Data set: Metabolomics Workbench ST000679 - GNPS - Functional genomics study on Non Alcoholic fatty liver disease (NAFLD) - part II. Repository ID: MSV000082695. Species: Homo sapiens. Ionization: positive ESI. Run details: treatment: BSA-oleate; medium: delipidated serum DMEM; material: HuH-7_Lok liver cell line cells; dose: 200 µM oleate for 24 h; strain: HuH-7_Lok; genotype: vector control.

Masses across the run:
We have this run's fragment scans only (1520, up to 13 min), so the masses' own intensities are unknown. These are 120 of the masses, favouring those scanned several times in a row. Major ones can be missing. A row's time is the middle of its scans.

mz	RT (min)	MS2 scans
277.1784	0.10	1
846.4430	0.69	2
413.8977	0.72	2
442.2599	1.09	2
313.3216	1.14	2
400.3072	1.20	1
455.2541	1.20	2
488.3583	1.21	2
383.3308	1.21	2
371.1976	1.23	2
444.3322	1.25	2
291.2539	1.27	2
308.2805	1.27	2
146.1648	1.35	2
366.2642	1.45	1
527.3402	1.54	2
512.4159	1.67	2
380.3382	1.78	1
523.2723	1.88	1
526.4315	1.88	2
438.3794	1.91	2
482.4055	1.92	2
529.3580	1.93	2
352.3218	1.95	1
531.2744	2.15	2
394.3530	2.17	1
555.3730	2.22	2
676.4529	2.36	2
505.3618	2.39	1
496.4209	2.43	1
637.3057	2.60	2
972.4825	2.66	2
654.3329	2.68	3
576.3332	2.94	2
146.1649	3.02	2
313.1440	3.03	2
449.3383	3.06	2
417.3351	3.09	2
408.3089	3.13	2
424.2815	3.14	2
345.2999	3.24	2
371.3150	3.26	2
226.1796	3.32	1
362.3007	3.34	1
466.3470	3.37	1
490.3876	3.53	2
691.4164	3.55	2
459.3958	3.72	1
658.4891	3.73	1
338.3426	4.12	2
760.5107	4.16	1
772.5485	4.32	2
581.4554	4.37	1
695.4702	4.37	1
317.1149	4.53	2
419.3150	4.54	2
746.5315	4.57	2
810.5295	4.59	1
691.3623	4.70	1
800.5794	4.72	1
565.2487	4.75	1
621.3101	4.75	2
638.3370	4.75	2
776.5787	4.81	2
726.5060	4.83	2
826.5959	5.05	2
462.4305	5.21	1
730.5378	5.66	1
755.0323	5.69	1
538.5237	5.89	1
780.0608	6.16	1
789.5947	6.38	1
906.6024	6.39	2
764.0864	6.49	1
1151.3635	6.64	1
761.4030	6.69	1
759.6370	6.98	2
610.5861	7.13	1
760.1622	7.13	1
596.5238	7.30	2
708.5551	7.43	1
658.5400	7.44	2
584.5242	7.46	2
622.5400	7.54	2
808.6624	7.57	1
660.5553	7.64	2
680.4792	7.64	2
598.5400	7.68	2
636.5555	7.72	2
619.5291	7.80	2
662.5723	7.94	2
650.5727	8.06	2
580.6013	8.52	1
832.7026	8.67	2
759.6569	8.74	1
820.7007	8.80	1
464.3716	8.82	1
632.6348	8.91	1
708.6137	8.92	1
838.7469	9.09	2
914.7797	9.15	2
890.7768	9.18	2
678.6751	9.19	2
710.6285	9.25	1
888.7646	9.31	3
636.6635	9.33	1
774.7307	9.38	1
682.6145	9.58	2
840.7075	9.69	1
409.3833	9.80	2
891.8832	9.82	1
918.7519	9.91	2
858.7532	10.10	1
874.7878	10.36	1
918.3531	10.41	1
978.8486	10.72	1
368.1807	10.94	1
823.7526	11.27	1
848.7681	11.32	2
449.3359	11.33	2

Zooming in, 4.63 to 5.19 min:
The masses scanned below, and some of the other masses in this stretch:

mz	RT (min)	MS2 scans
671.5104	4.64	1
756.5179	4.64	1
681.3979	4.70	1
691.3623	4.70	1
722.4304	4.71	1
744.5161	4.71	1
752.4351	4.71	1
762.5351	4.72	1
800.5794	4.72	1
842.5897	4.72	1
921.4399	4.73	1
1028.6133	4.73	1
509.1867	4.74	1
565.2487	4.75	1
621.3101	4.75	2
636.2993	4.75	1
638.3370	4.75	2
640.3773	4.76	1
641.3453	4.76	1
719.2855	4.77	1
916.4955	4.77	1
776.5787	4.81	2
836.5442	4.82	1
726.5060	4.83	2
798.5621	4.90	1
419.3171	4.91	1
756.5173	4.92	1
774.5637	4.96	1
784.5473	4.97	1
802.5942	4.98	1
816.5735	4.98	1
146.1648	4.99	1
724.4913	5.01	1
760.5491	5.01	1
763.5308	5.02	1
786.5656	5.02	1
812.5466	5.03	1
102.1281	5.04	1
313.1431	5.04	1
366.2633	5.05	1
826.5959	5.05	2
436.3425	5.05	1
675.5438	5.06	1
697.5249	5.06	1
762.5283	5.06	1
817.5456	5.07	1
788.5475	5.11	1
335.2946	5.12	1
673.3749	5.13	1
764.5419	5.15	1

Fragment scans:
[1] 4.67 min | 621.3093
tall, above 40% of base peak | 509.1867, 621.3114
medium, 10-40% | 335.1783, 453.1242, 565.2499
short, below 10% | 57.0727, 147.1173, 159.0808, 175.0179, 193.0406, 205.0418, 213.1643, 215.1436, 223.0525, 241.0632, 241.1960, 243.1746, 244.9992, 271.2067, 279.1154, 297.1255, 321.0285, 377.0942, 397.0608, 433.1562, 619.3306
Fragments: 565.2499 C29H43O7P2+, 509.1867 C25H35O7P2+, 453.1242 C21H27O7P2+, 433.1562 C19H31O7P2+, 271.2067 C19H27O+, 223.0525 C11H12O3P+. C33H51O7P2+; most likely C33H50O7P2 as [M+H]+. No structure assigned. (p = 0.95)

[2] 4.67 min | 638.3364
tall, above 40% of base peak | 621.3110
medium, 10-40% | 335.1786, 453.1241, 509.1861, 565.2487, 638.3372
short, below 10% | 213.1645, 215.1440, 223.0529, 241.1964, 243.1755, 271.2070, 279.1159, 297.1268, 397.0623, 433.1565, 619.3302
Appears at about the same time as scan 1, and together they fit one molecule, C33H50O7P2, as [M+H]+ there and [M+NH4]+ here. The ion is then C33H54NO7P2+.
Possible structures for C33H50O7P2 [M+NH4]+ (probability):
  CC(C)(C)c1ccc(OP2OCC3(CO2)COP(=O)(Oc2ccc(C(C)(C)C)cc2C(C)(C)C)OC3)c(C(C)(C)C)c1, p=39%
  none of these, p=61%

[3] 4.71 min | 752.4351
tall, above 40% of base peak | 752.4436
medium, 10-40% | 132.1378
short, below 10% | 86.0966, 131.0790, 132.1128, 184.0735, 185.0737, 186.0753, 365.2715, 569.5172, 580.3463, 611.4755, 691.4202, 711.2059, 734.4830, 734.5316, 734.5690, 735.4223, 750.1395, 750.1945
Fragments with one fitting formula: 132.1378 C7H18NO+, 132.1128 C5H14N3O+.

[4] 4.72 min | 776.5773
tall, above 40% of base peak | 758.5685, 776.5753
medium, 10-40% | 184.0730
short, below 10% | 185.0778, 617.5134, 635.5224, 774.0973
Precursor loses H2O to 758.5685. Tentatively the lipid PC 34:1;O (C42H82NO9P, [M+H]+). This ion alone may not settle the call. (p = 0.51)

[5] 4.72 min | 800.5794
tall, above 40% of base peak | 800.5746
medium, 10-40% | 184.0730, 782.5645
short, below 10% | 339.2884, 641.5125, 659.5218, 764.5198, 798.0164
Peaks explained: 782.5645 C44H81NO8P+, 184.0730 C5H15NO4P+. Tentatively the lipid PC 36:3;O (C44H82NO9P, [M+H]+). (p = 0.59)

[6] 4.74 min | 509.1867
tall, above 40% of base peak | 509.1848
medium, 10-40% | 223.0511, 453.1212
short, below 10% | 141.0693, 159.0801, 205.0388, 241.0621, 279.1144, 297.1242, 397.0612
Reads as metal adduct ion. (p = 0.66)

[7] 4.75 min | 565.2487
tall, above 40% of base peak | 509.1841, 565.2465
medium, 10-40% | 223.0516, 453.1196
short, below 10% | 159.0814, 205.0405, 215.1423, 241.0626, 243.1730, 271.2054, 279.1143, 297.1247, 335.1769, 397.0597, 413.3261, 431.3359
Precursor loses C4H8 to 509.1841. Tentative composition C29H43O7P2+. (p = 0.58)

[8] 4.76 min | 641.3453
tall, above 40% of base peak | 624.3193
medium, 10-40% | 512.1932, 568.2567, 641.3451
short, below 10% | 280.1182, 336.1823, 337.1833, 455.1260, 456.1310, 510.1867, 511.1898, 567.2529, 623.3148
Precursor loses NH3 to 624.3193. Formula candidates: C26H54N2NaO14+, score 0.12.

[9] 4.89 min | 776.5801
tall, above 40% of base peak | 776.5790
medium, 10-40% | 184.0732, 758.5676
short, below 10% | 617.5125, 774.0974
Precursor loses H2O to 758.5676. Likely the lipid PC 34:1;O (C42H82NO9P, [M+H]+). This ion alone may not settle the call. (p = 0.71)

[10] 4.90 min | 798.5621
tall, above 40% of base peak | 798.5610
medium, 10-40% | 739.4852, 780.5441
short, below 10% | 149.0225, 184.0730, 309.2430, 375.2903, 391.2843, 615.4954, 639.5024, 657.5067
Precursor loses C3H9N to 739.4852. Tentative composition C44H81NO9P+. (p = 0.65)

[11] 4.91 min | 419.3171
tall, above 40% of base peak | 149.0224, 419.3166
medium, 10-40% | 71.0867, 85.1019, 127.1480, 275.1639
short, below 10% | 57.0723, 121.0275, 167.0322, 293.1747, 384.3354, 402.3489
Likely Diisononyl phthalate, CC(C)CCCCCCOC(=O)c1ccccc1C(=O)OCCCCCCC(C)C or a close isomer (C26H42O4, [M+H]+). (p = 0.76) Class: Benzene and substituted derivatives.

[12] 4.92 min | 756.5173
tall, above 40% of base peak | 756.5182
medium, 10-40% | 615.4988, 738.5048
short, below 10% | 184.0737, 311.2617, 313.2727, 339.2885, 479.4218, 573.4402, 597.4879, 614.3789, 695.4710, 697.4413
Precursor loses H2O to 738.5048, C2H8NO4P to 615.4988. Assigned product ions: 738.5048 C41H73NO8P+, 615.4988 C39H67O5+, 339.2885 C21H39O3+, 184.0737 C5H15NO4P+. Tentative composition C41H75NO9P+. (p = 0.62)

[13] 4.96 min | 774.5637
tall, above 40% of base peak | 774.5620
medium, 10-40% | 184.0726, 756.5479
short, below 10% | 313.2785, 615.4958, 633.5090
Likely the lipid PC 34:2;O (C42H80NO9P, [M+H]+). (p = 0.73)

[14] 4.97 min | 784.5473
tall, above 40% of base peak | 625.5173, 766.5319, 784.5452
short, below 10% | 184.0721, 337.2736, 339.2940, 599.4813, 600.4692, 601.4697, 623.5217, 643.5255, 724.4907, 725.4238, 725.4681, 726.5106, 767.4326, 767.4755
Precursor loses C2H8NO4P to 643.5255. Tentative composition C43H79NO9P+. (p = 0.87) Class: Glycerophospholipids.

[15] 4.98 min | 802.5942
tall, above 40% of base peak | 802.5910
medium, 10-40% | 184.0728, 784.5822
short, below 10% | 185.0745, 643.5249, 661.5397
Precursor loses H2O to 784.5822. C44H85NO9P+; most likely C44H84NO9P as [M+H]+. No structure assigned. (p = 0.80) Class: Glycerophospholipids.

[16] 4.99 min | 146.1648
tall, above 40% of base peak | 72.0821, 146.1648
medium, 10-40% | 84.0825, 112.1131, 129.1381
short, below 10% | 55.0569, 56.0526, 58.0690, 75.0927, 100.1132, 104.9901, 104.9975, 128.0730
Precursor loses NH3 to 129.1381. The ion is C7H20N3+. This scan alone may not settle the call.

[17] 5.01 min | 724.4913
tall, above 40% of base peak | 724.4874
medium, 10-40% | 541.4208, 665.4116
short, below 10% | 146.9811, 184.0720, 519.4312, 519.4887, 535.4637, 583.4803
C38H72NNaO8P+; most likely C38H72NO8P as [M+Na]+. No structure assigned. (p = 0.98) Class: Glycerophospholipids.

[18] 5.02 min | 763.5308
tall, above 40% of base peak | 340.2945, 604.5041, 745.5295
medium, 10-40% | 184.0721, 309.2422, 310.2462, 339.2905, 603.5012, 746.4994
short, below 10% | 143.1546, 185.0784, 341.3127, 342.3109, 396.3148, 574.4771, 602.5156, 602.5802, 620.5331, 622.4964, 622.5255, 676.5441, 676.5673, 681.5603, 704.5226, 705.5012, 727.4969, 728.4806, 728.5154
Tentative composition C40H77NO10P+. The selected precursor is its M+1 isotope peak. (p = 0.79)

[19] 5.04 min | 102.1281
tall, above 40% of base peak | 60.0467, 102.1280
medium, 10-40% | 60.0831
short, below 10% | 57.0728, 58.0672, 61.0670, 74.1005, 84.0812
Tentative composition C6H16N+.

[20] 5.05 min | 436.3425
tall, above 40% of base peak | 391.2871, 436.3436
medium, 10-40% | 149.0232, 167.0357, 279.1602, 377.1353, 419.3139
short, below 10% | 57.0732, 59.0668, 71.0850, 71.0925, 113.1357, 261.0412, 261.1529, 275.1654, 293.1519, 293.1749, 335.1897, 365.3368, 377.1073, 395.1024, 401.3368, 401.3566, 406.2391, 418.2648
The ion is C26H46NO4+. This scan alone may not settle the call.

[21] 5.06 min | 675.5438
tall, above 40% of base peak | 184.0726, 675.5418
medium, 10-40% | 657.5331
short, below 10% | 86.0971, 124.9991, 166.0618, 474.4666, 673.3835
[M+H]+ of SM 32:1;O2, C37H75N2O6P (rule-based lipid annotation).

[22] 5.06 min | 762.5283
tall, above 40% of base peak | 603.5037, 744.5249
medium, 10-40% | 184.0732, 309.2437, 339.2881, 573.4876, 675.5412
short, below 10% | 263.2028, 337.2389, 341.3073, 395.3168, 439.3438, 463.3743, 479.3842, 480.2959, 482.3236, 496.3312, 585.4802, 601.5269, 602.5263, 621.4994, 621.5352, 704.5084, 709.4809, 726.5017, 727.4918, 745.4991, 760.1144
Tentative composition C40H77NO10P+. (p = 0.55) Class: Glycerophospholipids.

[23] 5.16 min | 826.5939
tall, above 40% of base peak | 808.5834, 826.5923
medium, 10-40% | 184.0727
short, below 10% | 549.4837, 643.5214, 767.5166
Precursor loses H2O to 808.5834. C46H85NO9P+; most likely C46H84NO9P as [M+H]+. No structure assigned. (p = 0.75)

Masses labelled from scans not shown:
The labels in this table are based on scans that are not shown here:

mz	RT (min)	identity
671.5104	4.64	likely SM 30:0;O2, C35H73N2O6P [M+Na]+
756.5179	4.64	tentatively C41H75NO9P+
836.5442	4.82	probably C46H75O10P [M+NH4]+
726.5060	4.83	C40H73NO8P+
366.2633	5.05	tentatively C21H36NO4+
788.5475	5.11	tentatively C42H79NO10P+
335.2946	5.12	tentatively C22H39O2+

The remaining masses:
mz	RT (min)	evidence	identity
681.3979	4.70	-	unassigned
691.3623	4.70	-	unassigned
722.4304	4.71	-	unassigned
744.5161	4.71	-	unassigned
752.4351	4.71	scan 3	unassigned
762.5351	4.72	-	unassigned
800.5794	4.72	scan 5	tentatively PC 36:3;O, C44H82NO9P [M+H]+
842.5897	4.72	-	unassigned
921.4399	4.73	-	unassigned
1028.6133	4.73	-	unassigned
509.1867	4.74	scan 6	probably a metal adduct ion
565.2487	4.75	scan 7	tentatively C29H43O7P2+
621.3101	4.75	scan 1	probably C33H50O7P2 [M+H]+
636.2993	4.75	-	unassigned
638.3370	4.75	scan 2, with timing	probably [M+NH4]+ of the molecule that gives 621.3101 (C33H50O7P2)
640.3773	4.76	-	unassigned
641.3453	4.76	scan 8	unassigned
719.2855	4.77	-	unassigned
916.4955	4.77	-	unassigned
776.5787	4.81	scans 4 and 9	likely PC 34:1;O, C42H82NO9P [M+H]+
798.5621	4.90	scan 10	tentatively C44H81NO9P+
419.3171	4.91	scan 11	likely Diisononyl phthalate or an isomer, C26H42O4 [M+H]+, usually a lab contaminant
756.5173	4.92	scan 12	tentatively C41H75NO9P+
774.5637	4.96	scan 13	likely PC 34:2;O, C42H80NO9P [M+H]+
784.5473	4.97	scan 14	tentatively C43H79NO9P+
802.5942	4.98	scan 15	probably C44H84NO9P [M+H]+
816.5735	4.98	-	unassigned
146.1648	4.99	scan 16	probably C7H20N3+
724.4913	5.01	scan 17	probably C38H72NO8P [M+Na]+
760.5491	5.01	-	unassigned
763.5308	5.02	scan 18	perhaps an isotope peak of C40H77NO10P+
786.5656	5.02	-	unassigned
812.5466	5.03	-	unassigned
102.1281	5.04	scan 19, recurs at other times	tentatively C6H16N+ (perhaps background, or a peak's tail)
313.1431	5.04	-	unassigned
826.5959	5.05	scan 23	probably C46H84NO9P [M+H]+
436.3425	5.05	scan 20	probably C26H46NO4+
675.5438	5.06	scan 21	SM 32:1;O2, C37H75N2O6P [M+H]+
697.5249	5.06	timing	probably [M+Na]+ of the molecule that gives 675.5438 (SM 32:1;O2)
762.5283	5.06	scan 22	tentatively C40H77NO10P+
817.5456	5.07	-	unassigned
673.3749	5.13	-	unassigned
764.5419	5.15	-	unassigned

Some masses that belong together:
- At 4.75 min, 2 masses probably come from one molecule, C33H50O7P2: 621.3101 [M+H]+ and 638.3370 [M+NH4]+.
- At 5.06 min, 2 masses probably come from one molecule, SM 32:1;O2 (C37H75N2O6P): 675.5438 [M+H]+ and 697.5249 [M+Na]+.